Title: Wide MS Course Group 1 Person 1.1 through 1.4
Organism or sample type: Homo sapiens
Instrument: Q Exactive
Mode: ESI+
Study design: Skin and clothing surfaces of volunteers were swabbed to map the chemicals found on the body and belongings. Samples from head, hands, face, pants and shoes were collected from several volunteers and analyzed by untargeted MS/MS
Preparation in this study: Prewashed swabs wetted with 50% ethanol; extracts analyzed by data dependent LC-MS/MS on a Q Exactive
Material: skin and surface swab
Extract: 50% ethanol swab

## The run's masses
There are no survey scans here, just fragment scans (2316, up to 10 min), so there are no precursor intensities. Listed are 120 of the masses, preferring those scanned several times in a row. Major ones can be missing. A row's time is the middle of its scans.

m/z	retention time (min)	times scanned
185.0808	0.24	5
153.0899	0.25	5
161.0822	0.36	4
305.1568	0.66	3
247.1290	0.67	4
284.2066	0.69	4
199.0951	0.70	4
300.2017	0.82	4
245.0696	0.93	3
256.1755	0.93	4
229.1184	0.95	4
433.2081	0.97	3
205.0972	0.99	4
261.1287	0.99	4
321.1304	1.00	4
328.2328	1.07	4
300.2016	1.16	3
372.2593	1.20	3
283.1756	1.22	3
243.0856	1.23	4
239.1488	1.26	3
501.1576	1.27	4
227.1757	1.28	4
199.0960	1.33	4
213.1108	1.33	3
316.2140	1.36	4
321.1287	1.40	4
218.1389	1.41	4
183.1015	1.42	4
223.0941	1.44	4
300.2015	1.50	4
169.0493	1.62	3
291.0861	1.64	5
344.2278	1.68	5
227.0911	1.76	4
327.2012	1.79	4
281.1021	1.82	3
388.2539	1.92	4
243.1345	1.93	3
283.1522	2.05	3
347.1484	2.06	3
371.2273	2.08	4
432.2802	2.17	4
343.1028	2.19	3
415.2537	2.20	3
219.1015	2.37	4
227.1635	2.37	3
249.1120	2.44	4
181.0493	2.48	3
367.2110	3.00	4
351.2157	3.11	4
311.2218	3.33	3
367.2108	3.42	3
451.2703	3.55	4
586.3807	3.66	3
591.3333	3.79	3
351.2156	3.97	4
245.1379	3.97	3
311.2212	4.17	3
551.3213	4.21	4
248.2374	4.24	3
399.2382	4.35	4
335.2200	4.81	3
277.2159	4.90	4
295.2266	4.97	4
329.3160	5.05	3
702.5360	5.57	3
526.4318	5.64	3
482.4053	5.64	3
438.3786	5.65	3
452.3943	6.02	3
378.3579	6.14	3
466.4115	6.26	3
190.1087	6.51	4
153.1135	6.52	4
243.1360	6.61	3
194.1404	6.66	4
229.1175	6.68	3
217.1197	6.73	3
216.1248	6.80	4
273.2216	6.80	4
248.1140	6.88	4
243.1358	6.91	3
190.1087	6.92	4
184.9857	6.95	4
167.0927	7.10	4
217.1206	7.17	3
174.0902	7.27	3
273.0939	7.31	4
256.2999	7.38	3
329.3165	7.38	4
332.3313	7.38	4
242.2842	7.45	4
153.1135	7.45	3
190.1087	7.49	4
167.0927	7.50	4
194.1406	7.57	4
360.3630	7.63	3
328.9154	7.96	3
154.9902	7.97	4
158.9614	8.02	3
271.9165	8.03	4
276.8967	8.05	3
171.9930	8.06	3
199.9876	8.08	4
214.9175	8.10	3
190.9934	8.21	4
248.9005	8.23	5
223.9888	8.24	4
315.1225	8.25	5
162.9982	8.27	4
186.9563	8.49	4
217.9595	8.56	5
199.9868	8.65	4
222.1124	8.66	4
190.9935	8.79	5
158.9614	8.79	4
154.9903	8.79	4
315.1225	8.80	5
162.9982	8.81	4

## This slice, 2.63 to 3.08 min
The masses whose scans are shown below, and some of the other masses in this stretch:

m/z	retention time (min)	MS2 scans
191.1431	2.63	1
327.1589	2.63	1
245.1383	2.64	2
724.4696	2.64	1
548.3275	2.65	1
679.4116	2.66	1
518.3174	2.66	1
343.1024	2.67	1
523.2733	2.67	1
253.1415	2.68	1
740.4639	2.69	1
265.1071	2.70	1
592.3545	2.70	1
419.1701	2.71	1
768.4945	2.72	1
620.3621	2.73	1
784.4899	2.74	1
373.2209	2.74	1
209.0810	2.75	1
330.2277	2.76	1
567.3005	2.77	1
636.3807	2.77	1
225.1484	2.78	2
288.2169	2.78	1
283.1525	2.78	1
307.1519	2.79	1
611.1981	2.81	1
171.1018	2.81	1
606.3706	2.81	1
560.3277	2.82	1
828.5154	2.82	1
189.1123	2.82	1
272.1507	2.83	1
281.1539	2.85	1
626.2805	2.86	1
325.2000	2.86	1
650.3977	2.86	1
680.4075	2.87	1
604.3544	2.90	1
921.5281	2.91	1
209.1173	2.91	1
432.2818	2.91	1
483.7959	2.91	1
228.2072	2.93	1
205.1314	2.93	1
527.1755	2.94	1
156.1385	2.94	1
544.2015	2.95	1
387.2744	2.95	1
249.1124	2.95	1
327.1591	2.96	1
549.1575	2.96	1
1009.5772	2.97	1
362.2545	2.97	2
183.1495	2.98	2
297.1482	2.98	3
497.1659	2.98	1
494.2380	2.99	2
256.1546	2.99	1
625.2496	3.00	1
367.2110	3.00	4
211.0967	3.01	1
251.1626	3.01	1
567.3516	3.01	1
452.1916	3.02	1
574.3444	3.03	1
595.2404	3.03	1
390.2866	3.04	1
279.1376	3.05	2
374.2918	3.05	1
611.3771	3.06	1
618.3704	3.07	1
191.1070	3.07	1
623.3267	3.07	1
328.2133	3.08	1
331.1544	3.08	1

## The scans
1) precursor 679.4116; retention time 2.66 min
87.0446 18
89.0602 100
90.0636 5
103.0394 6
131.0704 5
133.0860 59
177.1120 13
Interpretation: Likely HO-PEG15-OH, OCCOCCOCCOCCOCCOCCOCCOCCOCCOCCOCCOCCOCCOCCOCCO (C30H62O16, [M+H]+). Class: Organooxygen compounds.
Chance of each structure for C30H62O16 [M+H]+: HO-PEG15-OH, OCCOCCOCCOCCOCCOCCOCCOCCOCCOCCOCCOCCOCCOCCOCCO, p=0.86 | something else, p=0.14
Peaks: m/z 87.0446 C4H7O2+ | m/z 89.0602 C4H9O2+ (piece *CCOCCO) | m/z 103.0394 C4H7O3+ | m/z 131.0704 C6H11O3+ | m/z 177.1120 C8H17O4+ (piece *CCOCCOCCOCCO)

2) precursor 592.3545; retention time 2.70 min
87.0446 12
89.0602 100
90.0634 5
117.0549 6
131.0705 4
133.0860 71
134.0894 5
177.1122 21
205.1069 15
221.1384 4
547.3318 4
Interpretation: Ion C25H54NO14+, likely [M+NH4]+ of C25H50O14; structure open. Class: Carboxylic acids and derivatives.
Chance of each structure for C25H50O14 [M+NH4]+: O=C(O)CCOCCOCCOCCOCCOCCOCCOCCOCCOCCOCCOCCO, p=0.13 | O=COCCOCCOCCOCCOCCOCCOCCOCCOCCOCCOCCOCCO (in silico), p=0.12 | COC(=O)COCCOCCOCCOCCOCCOCCOCCOCCOCCOCCOCCO, p=0.09 | something else, p=0.66
Peaks: m/z 87.0446 C4H7O2+ | m/z 89.0602 C4H9O2+ | m/z 117.0549 C5H9O3+ | m/z 131.0705 C6H11O3+ | m/z 177.1122 C8H17O4+ | m/z 205.1069 C9H17O5+ | m/z 221.1384 C10H21O5+ | m/z 547.3318 C24H51O13+ loss of CH3NO

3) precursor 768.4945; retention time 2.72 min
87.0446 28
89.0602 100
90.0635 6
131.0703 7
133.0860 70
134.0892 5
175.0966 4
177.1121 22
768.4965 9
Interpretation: Ion C34H74NO17+, likely [M+NH4]+ of C34H70O17; structure open. Class: Organooxygen compounds.
Chance of each structure for C34H70O17 [M+NH4]+: CCC(CO)(COCCOCCOCCOCCOCCOCCOCCO)COCCOCCOCCOCCOCCOCCOCCO (in silico), p=0.07 | CCC(COCCOCCOCCOCCO)(COCCOCCOCCOCCOCCO)COCCOCCOCCOCCOCCO (in silico), p=0.04 | something else, p=0.89
Peaks: m/z 87.0446 C4H7O2+ | m/z 89.0602 C4H9O2+ | m/z 131.0703 C6H11O3+ | m/z 175.0966 C8H15O4+ | m/z 177.1121 C8H17O4+ | m/z 768.4965 precursor

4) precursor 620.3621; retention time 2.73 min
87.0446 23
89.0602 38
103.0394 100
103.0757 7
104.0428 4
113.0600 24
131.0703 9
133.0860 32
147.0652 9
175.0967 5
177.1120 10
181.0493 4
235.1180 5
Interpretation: Tentative composition C30H54NO12+.
Peaks: m/z 87.0446 C4H7O2+ | m/z 89.0602 C4H9O2+ | m/z 103.0394 C4H7O3+ | m/z 103.0757 C5H11O2+ | m/z 113.0600 C6H9O2+ | m/z 131.0703 C6H11O3+ | m/z 147.0652 C6H11O4+ | m/z 175.0967 C8H15O4+ | m/z 177.1120 C8H17O4+ | m/z 181.0493 C9H9O4+ | m/z 235.1180 C10H19O6+

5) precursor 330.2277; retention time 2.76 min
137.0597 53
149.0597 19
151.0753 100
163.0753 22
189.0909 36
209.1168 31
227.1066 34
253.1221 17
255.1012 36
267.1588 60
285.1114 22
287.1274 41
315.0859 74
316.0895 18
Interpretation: Ion C17H32NO5+, likely [M+NH4]+ of C17H28O5; structure open. Some main peaks are unassigned, so the spectrum may be mixed.

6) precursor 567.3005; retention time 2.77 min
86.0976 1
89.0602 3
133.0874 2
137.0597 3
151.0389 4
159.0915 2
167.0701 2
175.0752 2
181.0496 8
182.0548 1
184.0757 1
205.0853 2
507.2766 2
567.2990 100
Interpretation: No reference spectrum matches. No formula scored well. Low-mass fragments fit 159.0915 C10H11N2+, 89.0602 C4H9O2+.

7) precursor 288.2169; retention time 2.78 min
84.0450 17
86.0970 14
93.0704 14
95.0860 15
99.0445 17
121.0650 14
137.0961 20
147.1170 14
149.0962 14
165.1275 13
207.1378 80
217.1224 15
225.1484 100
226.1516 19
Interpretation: Ion C15H30NO4+, likely [M+NH4]+ of C15H26O4; structure open.
Peaks: m/z 93.0704 C7H9+ | m/z 95.0860 C7H11+ | m/z 99.0445 C5H7O2+ | m/z 121.0650 C8H9O+ | m/z 137.0961 C9H13O+ | m/z 147.1170 C11H15+ | m/z 149.0962 C10H13O+ | m/z 207.1378 C13H19O2+ | m/z 225.1484 C13H21O3+

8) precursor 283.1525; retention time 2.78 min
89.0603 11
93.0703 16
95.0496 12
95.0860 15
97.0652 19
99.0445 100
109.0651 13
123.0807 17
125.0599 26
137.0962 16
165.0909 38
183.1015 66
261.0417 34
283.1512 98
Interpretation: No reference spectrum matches. Candidate ion formulas, none certain: C15H23O5+ 0.26. Low-mass fragments fit 137.0962 C9H13O+, 125.0599 C7H9O2+, 123.0807 C8H11O+, 109.0651 C7H9O+, 99.0445 C5H7O2+, 97.0652 C6H9O+, 95.0860 C7H11+, 95.0496 C6H7O+, 93.0703 C7H9+, 89.0603 C4H9O2+.

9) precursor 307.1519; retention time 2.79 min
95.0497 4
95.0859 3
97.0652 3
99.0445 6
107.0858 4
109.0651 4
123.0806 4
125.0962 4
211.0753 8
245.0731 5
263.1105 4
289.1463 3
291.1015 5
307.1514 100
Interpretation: Ion C15H24NaO5+, likely [M+Na]+ of C15H24O5; structure open.
Peaks: m/z 95.0497 C6H7O+ | m/z 95.0859 C7H11+ | m/z 97.0652 C6H9O+ | m/z 99.0445 C5H7O2+ | m/z 107.0858 C8H11+ | m/z 109.0651 C7H9O+ | m/z 123.0806 C8H11O+ | m/z 125.0962 C8H13O+ | m/z 307.1514 precursor

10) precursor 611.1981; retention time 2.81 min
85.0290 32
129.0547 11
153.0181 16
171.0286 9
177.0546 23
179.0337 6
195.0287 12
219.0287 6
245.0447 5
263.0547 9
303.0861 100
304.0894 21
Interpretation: Tentatively Hesperidin, COc1ccc(C2CC(=O)c3c(O)cc(OC4OC(COC5OC(C)C(O)C(O)C5O)C(O)C(O)C4O)cc3O2)cc1O or a related isomer (C28H34O15, [M+H]+). Class: Flavonoids.
Peaks: m/z 85.0290 C4H5O2+ | m/z 129.0547 C6H9O3+ | m/z 153.0181 C7H5O4+ | m/z 171.0286 C7H7O5+ | m/z 177.0546 C10H9O3+ | m/z 179.0337 C9H7O4+ | m/z 195.0287 C9H7O5+ | m/z 219.0287 C11H7O5+ | m/z 245.0447 C13H9O5+ | m/z 263.0547 C13H11O6+ | m/z 303.0861 C16H15O6+

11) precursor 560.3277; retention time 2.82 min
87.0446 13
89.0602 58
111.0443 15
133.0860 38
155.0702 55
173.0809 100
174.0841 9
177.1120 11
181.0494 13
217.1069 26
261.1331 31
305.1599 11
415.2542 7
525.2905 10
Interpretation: Tentatively O=C(O)CCCCC(=O)OCCOCCOCCOCCOCCOCCOCCOCCOCCO or a related isomer (C24H46O13, [M+NH4]+).
Chance of each structure for C24H46O13 [M+NH4]+: O=C(O)CCCCC(=O)OCCOCCOCCOCCOCCOCCOCCOCCOCCO, p=0.41 | something else, p=0.59
Peaks: m/z 87.0446 C4H7O2+ | m/z 89.0602 C4H9O2+ | m/z 111.0443 C6H7O2+ | m/z 155.0702 C8H11O3+ | m/z 173.0809 C8H13O4+ | m/z 177.1120 C8H17O4+ | m/z 181.0494 C9H9O4+ | m/z 217.1069 C10H17O5+ | m/z 261.1331 C12H21O6+ | m/z 305.1599 C14H25O7+ | m/z 415.2542 C18H39O10+ | m/z 525.2905 C24H45O12+ loss of H2O + NH3

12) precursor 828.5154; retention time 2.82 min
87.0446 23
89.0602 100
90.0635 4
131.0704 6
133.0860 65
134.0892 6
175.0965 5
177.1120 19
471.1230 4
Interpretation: Likely OCCOCCOCCOCCOCCOCCOCCOCCOCCOCCOCCOCCOCCOCCOCCOCCOCCOCCO (C36H74O19, [M+NH4]+).
Chance of each structure for C36H74O19 [M+NH4]+: OCCOCCOCCOCCOCCOCCOCCOCCOCCOCCOCCOCCOCCOCCOCCOCCOCCOCCO, p=0.70 | something else, p=0.30
Peaks: m/z 87.0446 C4H7O2+ | m/z 89.0602 C4H9O2+ (piece *CCOCCO) | m/z 131.0704 C6H11O3+ | m/z 175.0965 C8H15O4+ | m/z 177.1120 C8H17O4+ (piece *CCOCCOCCOCCO)

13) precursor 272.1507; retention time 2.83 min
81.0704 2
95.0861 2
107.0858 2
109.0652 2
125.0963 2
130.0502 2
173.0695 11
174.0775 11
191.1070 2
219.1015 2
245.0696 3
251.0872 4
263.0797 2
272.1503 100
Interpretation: Tentatively 1,N6-4-Oxo-(2E)-nonenal-adenine, CCCCCC(=O)Cc1cnc2c3[nH]cnc3ncn12 (C14H17N5O, [M+H]+).
Chance of each structure for C14H17N5O [M+H]+: 1,N6-4-Oxo-(2E)-nonenal-adenine, CCCCCC(=O)Cc1cnc2c3[nH]cnc3ncn12, p=0.67 | something else, p=0.33
Peaks: m/z 81.0704 C6H9+ | m/z 95.0861 C7H11+ | m/z 107.0858 C8H11+ | m/z 109.0652 C7H9O+ | m/z 125.0963 C8H13O+ | m/z 173.0695 C8H7N5+• | m/z 174.0775 C8H8N5+ loss of C6H10O | m/z 272.1503 precursor

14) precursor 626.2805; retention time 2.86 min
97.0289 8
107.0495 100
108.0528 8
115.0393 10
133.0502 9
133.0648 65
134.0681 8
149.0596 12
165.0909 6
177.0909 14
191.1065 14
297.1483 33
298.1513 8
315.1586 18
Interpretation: Ion C30H44NO13+, likely [M+NH4]+ of C30H40O13; structure open. Class: Diarylheptanoids.
Chance of each structure for C30H40O13 [M+NH4]+: O=C(CCc1ccc(O)cc1)CC(CCc1ccc(O)cc1)OC1OC(CO)C(O)C(O)C1OC1OCC(O)(CO)C1O, p=0.05 | O=C(CCc1ccc(O)cc1)CC(CCc1ccc(O)cc1)OC1OC(COC2OC(CO)C(O)C2O)C(O)C(O)C1O, p=0.04 | O=C(CCc1ccc(O)cc1)CC(CCc1ccc(O)cc1)OC1OC(COC2OCC(O)(CO)C2O)C(O)C(O)C1O, p=0.04 | O=C(CCc1ccc(O)cc1)CC(CCc1ccc(O)cc1)OC1OCC(O)C(OC2OC(CO)C(O)C(O)C2O)C1O, p=0.03 | something else, p=0.84
Peaks: m/z 97.0289 C5H5O2+ | m/z 107.0495 C7H7O+ | m/z 115.0393 C5H7O3+ | m/z 133.0502 C5H9O4+ | m/z 133.0648 C9H9O+ | m/z 149.0596 C9H9O2+ | m/z 165.0909 C10H13O2+ | m/z 177.0909 C11H13O2+ | m/z 191.1065 C12H15O2+ | m/z 297.1483 C19H21O3+ | m/z 315.1586 C19H23O4+

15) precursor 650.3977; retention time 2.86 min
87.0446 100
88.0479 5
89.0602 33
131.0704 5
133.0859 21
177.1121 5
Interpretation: Likely CC(=O)OCCOCCOCCOCCOCCOCCOCCOCCOCCOCCOCCOCCOCCO (C28H56O15, [M+NH4]+). Class: Carboxylic acids and derivatives.
Chance of each structure for C28H56O15 [M+NH4]+: CC(=O)OCCOCCOCCOCCOCCOCCOCCOCCOCCOCCOCCOCCOCCO, p=0.75 | something else, p=0.25
Peaks: m/z 87.0446 C4H7O2+ | m/z 89.0602 C4H9O2+ | m/z 131.0704 C6H11O3+ | m/z 177.1121 C8H17O4+

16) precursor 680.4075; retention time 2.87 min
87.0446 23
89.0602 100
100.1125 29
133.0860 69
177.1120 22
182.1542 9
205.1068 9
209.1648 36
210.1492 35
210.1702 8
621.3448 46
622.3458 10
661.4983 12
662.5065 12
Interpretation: Tentative composition C29H62NO16+.
Peaks: m/z 87.0446 C4H7O2+ | m/z 89.0602 C4H9O2+ | m/z 177.1120 C8H17O4+ | m/z 182.1542 C11H20NO+ | m/z 205.1068 C9H17O5+ | m/z 210.1492 C12H20NO2+

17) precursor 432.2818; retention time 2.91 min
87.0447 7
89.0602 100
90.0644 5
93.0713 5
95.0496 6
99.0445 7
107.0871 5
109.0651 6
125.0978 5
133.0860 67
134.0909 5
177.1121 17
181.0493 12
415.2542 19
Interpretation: Likely Nonaethylene glycol, OCCOCCOCCOCCOCCOCCOCCOCCOCCO (C18H38O10, [M+NH4]+).
Chance of each structure for C18H38O10 [M+NH4]+: Nonaethylene glycol, OCCOCCOCCOCCOCCOCCOCCOCCOCCO, p=0.82 | something else, p=0.18
Peaks: m/z 87.0447 C4H7O2+ | m/z 89.0602 C4H9O2+ (piece *CCOCCO) | m/z 95.0496 C6H7O+ | m/z 99.0445 C5H7O2+ | m/z 109.0651 C7H9O+ | m/z 177.1121 C8H17O4+ (piece *CCOCCOCCOCCO) | m/z 181.0493 C9H9O4+ | m/z 415.2542 C18H39O10+ loss of NH3

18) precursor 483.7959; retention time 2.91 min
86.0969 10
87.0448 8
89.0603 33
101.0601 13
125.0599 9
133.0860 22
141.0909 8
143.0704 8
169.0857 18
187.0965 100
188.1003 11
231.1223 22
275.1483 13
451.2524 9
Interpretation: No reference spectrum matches. No formula scored well. Low-mass fragments fit 143.0704 C7H11O3+, 125.0599 C7H9O2+, 101.0601 C5H9O2+, 89.0603 C4H9O2+, 87.0448 C4H7O2+, 86.0969 C5H12N+.

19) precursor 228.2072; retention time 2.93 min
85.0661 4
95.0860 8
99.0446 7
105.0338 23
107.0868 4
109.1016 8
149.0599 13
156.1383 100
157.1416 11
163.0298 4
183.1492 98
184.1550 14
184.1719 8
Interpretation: Tentative composition C12H26N3O+. This scan alone may not settle the call.
Peaks: m/z 95.0860 C7H11+ | m/z 105.0338 C7H5O+ | m/z 109.1016 C8H13+ | m/z 156.1383 C9H18NO+ loss of C3H8N2 | m/z 183.1492 C10H19N2O+ loss of C2H7N

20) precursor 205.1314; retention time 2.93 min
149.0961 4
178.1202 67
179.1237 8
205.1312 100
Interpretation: Tentative composition C10H18N2NaO+.
Peaks: m/z 149.0961 C10H13O+ | m/z 178.1202 C9H17NNaO+ loss of HCN | m/z 205.1312 precursor

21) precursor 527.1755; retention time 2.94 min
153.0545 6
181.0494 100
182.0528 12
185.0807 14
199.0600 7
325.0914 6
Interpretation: Tentatively COc1cc(C(=O)OCC2OC(Oc3cc(OC)c(OC)c(OC)c3)C(O)C(O)C2O)cc(OC)c1O or a related isomer (C24H30O13, [M+H]+). Class: Tannins.
Chance of each structure for C24H30O13 [M+H]+: COc1cc(C(=O)OCC2OC(Oc3cc(OC)c(OC)c(OC)c3)C(O)C(O)C2O)cc(OC)c1O, p=0.12 | COc1cc(OC)c(OC2OC(COC(=O)c3cc(OC)c(O)c(OC)c3)C(O)C(O)C2O)c(OC)c1 (in silico), p=0.04 | something else, p=0.84
Peaks: m/z 153.0545 C8H9O3+ | m/z 181.0494 C9H9O4+ | m/z 185.0807 C9H13O4+ | m/z 199.0600 C9H11O5+ | m/z 325.0914 C15H17O8+

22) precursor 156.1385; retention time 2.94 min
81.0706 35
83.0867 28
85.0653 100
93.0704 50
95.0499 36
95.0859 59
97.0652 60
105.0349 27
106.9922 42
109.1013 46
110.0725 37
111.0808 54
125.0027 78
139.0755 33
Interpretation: The ion is C9H18NO+.

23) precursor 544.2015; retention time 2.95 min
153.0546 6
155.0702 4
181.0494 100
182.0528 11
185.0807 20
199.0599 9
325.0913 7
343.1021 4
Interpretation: Appears at about the same time as scan 21, and the two masses fit one molecule, C24H30O13, as [M+H]+ there and [M+NH4]+ here. Tentatively COc1cc(C(=O)OCC2OC(Oc3cc(OC)c(OC)c(OC)c3)C(O)C(O)C2O)cc(OC)c1O or a related isomer (C24H30O13, [M+NH4]+).
Chance of each structure for C24H30O13 [M+NH4]+: COc1cc(C(=O)OCC2OC(Oc3cc(OC)c(OC)c(OC)c3)C(O)C(O)C2O)cc(OC)c1O, p=0.38 | something else, p=0.62
Peaks: m/z 153.0546 C8H9O3+ | m/z 155.0702 C8H11O3+ | m/z 181.0494 C9H9O4+ | m/z 185.0807 C9H13O4+ | m/z 199.0599 C9H11O5+ | m/z 325.0913 C15H17O8+ | m/z 343.1021 C15H19O9+

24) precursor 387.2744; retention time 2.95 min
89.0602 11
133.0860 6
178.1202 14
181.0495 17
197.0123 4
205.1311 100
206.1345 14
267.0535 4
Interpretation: Tentative composition C20H36N4NaO2+. This scan alone may not settle the call.
Peaks: m/z 178.1202 C9H17NNaO+ | m/z 205.1311 C10H18N2NaO+

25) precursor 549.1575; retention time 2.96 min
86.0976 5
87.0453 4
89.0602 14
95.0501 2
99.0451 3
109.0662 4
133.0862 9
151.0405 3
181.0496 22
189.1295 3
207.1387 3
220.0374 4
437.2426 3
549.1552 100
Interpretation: Comes out with scan 21, and together they fit one molecule, C24H30O13, as [M+H]+ there and [M+Na]+ here. Going by this scan only: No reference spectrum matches. No formula scored well. Low-mass fragments fit 89.0602 C4H9O2+.

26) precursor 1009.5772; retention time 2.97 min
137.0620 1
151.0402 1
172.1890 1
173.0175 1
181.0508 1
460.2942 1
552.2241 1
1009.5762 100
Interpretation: Tentative composition C44H90NaO23+. Another ion of the same compound would help confirm this.

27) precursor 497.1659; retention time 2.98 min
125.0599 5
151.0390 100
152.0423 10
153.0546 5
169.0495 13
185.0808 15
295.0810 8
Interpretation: Tentatively COc1cc(C(=O)OCC2OC(Oc3cc(OC)c(OC)c(OC)c3)C(O)C(O)C2O)ccc1O or a related isomer (C23H28O12, [M+H]+). Class: Tannins.
Peaks: m/z 125.0599 C7H9O2+ | m/z 151.0390 C8H7O3+ | m/z 153.0546 C8H9O3+ | m/z 169.0495 C8H9O4+ | m/z 185.0808 C9H13O4+ | m/z 295.0810 C14H15O7+

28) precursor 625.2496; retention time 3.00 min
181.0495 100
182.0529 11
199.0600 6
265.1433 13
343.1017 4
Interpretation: Tentatively COc1cc(C(=O)OCC2OC(OC3CC4(C)COC(C)(C3)C4(O)C=CC(C)=CC(=O)O)C(O)C(O)C2O)cc(OC)c1O or a related isomer (C30H40O14, [M+H]+).
Peaks: m/z 181.0495 C9H9O4+ | m/z 199.0600 C9H11O5+ | m/z 265.1433 C15H21O4+ | m/z 343.1017 C15H19O9+

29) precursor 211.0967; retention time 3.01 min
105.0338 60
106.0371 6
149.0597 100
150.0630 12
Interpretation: Likely 2-(2-Hydroxyethoxy)ethyl benzoate, O=C(OCCOCCO)c1ccccc1 (C11H14O4, [M+H]+). Class: Benzene and substituted derivatives.
Chance of each structure for C11H14O4 [M+H]+: 2-(2-Hydroxyethoxy)ethyl benzoate, O=C(OCCOCCO)c1ccccc1, p=0.76 | something else, p=0.24
Peaks: m/z 105.0338 C7H5O+ benzoyl | m/z 149.0597 C9H9O2+ (piece *CCOC(=O)c1ccccc1)

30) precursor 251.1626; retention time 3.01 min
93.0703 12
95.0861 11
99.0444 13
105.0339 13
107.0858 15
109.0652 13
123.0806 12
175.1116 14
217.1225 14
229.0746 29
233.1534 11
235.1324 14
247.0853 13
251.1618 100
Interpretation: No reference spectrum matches. No formula scored well. Precursor loses H2O to 233.1534. Low-mass fragments fit 123.0806 C8H11O+, 109.0652 C7H9O+, 107.0858 C8H11+, 99.0444 C5H7O2+, 95.0861 C7H11+.

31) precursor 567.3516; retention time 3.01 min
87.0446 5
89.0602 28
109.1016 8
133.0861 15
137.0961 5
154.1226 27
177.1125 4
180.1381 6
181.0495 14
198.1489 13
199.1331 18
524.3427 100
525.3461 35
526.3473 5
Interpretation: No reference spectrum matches. No formula scored well. Low-mass fragments fit 154.1226 C9H16NO+, 137.0961 C9H13O+, 109.1016 C8H13+, 89.0602 C4H9O2+, 87.0446 C4H7O2+.

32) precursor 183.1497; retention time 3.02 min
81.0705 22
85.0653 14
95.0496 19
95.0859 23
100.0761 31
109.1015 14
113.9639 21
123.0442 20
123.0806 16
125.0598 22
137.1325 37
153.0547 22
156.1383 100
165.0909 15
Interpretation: Ion C10H19N2O+, likely [M+H]+ of C10H18N2O; structure open. This scan alone may not settle the call.
Peaks: m/z 81.0705 C6H9+ | m/z 85.0653 C5H9O+ loss of C5H10N2 | m/z 95.0496 C6H7O+ loss of C4H12N2 | m/z 95.0859 C7H11+ loss of C3H8N2O | m/z 100.0761 C5H10NO+ loss of C5H9N | m/z 109.1015 C8H13+ loss of C2H6N2O | m/z 123.0806 C8H11O+ loss of C2H8N2 | m/z 156.1383 C9H18NO+ loss of HCN

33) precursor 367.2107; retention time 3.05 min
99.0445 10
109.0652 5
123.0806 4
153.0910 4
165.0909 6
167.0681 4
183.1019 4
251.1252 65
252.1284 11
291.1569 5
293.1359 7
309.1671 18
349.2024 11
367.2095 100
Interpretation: Probably not a sample metabolite as such: magnesium adduct ion, MgC16H36O5Cl+.

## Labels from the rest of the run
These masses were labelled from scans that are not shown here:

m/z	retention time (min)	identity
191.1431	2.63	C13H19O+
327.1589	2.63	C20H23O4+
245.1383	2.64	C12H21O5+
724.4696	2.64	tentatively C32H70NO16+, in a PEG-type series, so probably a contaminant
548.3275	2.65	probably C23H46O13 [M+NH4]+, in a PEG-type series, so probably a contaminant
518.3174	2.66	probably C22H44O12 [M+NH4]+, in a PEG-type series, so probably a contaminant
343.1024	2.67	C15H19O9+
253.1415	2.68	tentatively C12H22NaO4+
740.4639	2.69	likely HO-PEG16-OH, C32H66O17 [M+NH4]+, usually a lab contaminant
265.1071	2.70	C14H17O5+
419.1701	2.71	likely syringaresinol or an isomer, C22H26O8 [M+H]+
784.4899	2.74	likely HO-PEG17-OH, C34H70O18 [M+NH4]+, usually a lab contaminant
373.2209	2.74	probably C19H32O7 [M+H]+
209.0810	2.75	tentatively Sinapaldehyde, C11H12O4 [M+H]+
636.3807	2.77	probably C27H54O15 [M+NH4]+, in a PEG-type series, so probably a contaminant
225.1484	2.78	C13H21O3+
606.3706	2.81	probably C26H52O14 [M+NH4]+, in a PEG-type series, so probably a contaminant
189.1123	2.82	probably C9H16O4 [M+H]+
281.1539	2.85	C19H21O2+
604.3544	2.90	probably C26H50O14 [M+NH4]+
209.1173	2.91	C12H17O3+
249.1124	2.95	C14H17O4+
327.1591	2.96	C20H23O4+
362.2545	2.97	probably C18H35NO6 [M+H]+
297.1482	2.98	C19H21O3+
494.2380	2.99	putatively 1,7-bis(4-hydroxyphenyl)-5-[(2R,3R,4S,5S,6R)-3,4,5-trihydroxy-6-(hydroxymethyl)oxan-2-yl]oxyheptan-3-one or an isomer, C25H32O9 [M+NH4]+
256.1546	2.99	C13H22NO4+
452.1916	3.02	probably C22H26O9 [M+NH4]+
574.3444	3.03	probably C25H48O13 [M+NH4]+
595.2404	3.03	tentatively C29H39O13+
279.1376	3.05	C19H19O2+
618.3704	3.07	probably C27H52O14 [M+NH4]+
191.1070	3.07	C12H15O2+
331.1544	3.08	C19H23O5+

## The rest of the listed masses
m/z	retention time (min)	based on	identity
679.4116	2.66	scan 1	likely HO-PEG15-OH, C30H62O16 [M+H]+, usually a lab contaminant
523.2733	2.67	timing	probably [M+Na]+ of the molecule that gives 518.3174 (C22H44O12), in a PEG-type series, so probably a contaminant
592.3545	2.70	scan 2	probably C25H50O14 [M+NH4]+, in a PEG-type series, so probably a contaminant
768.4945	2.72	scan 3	probably C34H70O17 [M+NH4]+, in a PEG-type series, so probably a contaminant
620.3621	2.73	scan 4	tentatively C30H54NO12+
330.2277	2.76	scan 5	probably C17H28O5 [M+NH4]+ (the spectrum may be mixed)
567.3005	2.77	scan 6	unlabelled
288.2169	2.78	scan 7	probably C15H26O4 [M+NH4]+
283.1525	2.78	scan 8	unlabelled
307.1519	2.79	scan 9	probably C15H24O5 [M+Na]+
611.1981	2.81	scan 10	tentatively Hesperidin or an isomer, C28H34O15 [M+H]+
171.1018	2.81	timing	probably [M+H-H2O]+ of the molecule that gives 189.1123 (C9H16O4)
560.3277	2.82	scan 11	tentatively O=C(O)CCCCC(=O)OCCOCCOCCOCCOCCOCCOCCOCCOCCO or an isomer, C24H46O13 [M+NH4]+, usually a lab contaminant
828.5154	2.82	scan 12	likely OCCOCCOCCOCCOCCOCCOCCOCCOCCOCCOCCOCCOCCOCCOCCOCCOCCOCCO, C36H74O19 [M+NH4]+, usually a lab contaminant
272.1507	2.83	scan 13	tentatively 1,N6-4-Oxo-(2E)-nonenal-adenine, C14H17N5O [M+H]+
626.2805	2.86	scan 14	probably C30H40O13 [M+NH4]+
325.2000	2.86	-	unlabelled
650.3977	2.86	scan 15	likely CC(=O)OCCOCCOCCOCCOCCOCCOCCOCCOCCOCCOCCOCCOCCO, C28H56O15 [M+NH4]+, usually a lab contaminant
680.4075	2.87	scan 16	tentatively C29H62NO16+, in a PEG-type series, so probably a contaminant
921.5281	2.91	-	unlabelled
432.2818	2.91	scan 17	likely Nonaethylene glycol, C18H38O10 [M+NH4]+, usually a lab contaminant
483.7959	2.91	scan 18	unlabelled
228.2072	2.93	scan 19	tentatively C12H26N3O+
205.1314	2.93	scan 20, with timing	probably [M+Na]+ of the molecule that gives 183.1495 (C10H18N2O)
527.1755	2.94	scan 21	tentatively COc1cc(C(=O)OCC2OC(Oc3cc(OC)c(OC)c(OC)c3)C(O)C(O)C2O)cc(OC)c1O or an isomer, C24H30O13 [M+H]+
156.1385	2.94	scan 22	probably C9H18NO+
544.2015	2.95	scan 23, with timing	probably [M+NH4]+ of the molecule that gives 527.1755 (C24H30O13)
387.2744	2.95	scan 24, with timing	probably [2M+Na]+ of the molecule that gives 183.1495 (C10H18N2O)
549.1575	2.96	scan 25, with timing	probably [M+Na]+ of the molecule that gives 527.1755 (C24H30O13)
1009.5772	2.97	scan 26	tentatively C44H90NaO23+
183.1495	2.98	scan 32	probably C10H18N2O [M+H]+
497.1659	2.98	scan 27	tentatively COc1cc(C(=O)OCC2OC(Oc3cc(OC)c(OC)c(OC)c3)C(O)C(O)C2O)ccc1O or an isomer, C23H28O12 [M+H]+
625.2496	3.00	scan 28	tentatively COc1cc(C(=O)OCC2OC(OC3CC4(C)COC(C)(C3)C4(O)C=CC(C)=CC(=O)O)C(O)C(O)C2O)cc(OC)c1O or an isomer, C30H40O14 [M+H]+
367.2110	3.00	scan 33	probably a magnesium adduct ion
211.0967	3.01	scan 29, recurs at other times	likely 2-(2-Hydroxyethoxy)ethyl benzoate, C11H14O4 [M+H]+, usually a lab contaminant (perhaps background, or a peak's tail)
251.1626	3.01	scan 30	unlabelled
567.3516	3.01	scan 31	unlabelled
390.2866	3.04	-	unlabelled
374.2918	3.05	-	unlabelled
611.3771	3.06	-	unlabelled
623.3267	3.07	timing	probably [M+Na]+ of the molecule that gives 618.3704 (C27H52O14)
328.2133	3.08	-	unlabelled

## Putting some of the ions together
- At 2.66 min, 2 masses probably come from one molecule, C22H44O12, in a PEG-type series, so probably a contaminant: 518.3174 [M+NH4]+ and 523.2733 [M+Na]+.
- At 2.82 min, 2 masses probably come from one molecule, C9H16O4: 189.1123 [M+H]+ and 171.1018 [M+H-H2O]+.
- At 2.94 min, 3 masses probably come from one molecule, tentatively COc1cc(C(=O)OCC2OC(Oc3cc(OC)c(OC)c(OC)c3)C(O)C(O)C2O)cc(OC)c1O or an isomer (C24H30O13): 527.1755 [M+H]+, 549.1575 [M+Na]+ and 544.2015 [M+NH4]+.
- At 2.98 min, 3 masses probably come from one molecule, C10H18N2O: 183.1495 [M+H]+, 205.1314 [M+Na]+ and 387.2744 [2M+Na]+.
- At 3.07 min, 2 masses probably come from one molecule, C27H52O14: 618.3704 [M+NH4]+ and 623.3267 [M+Na]+.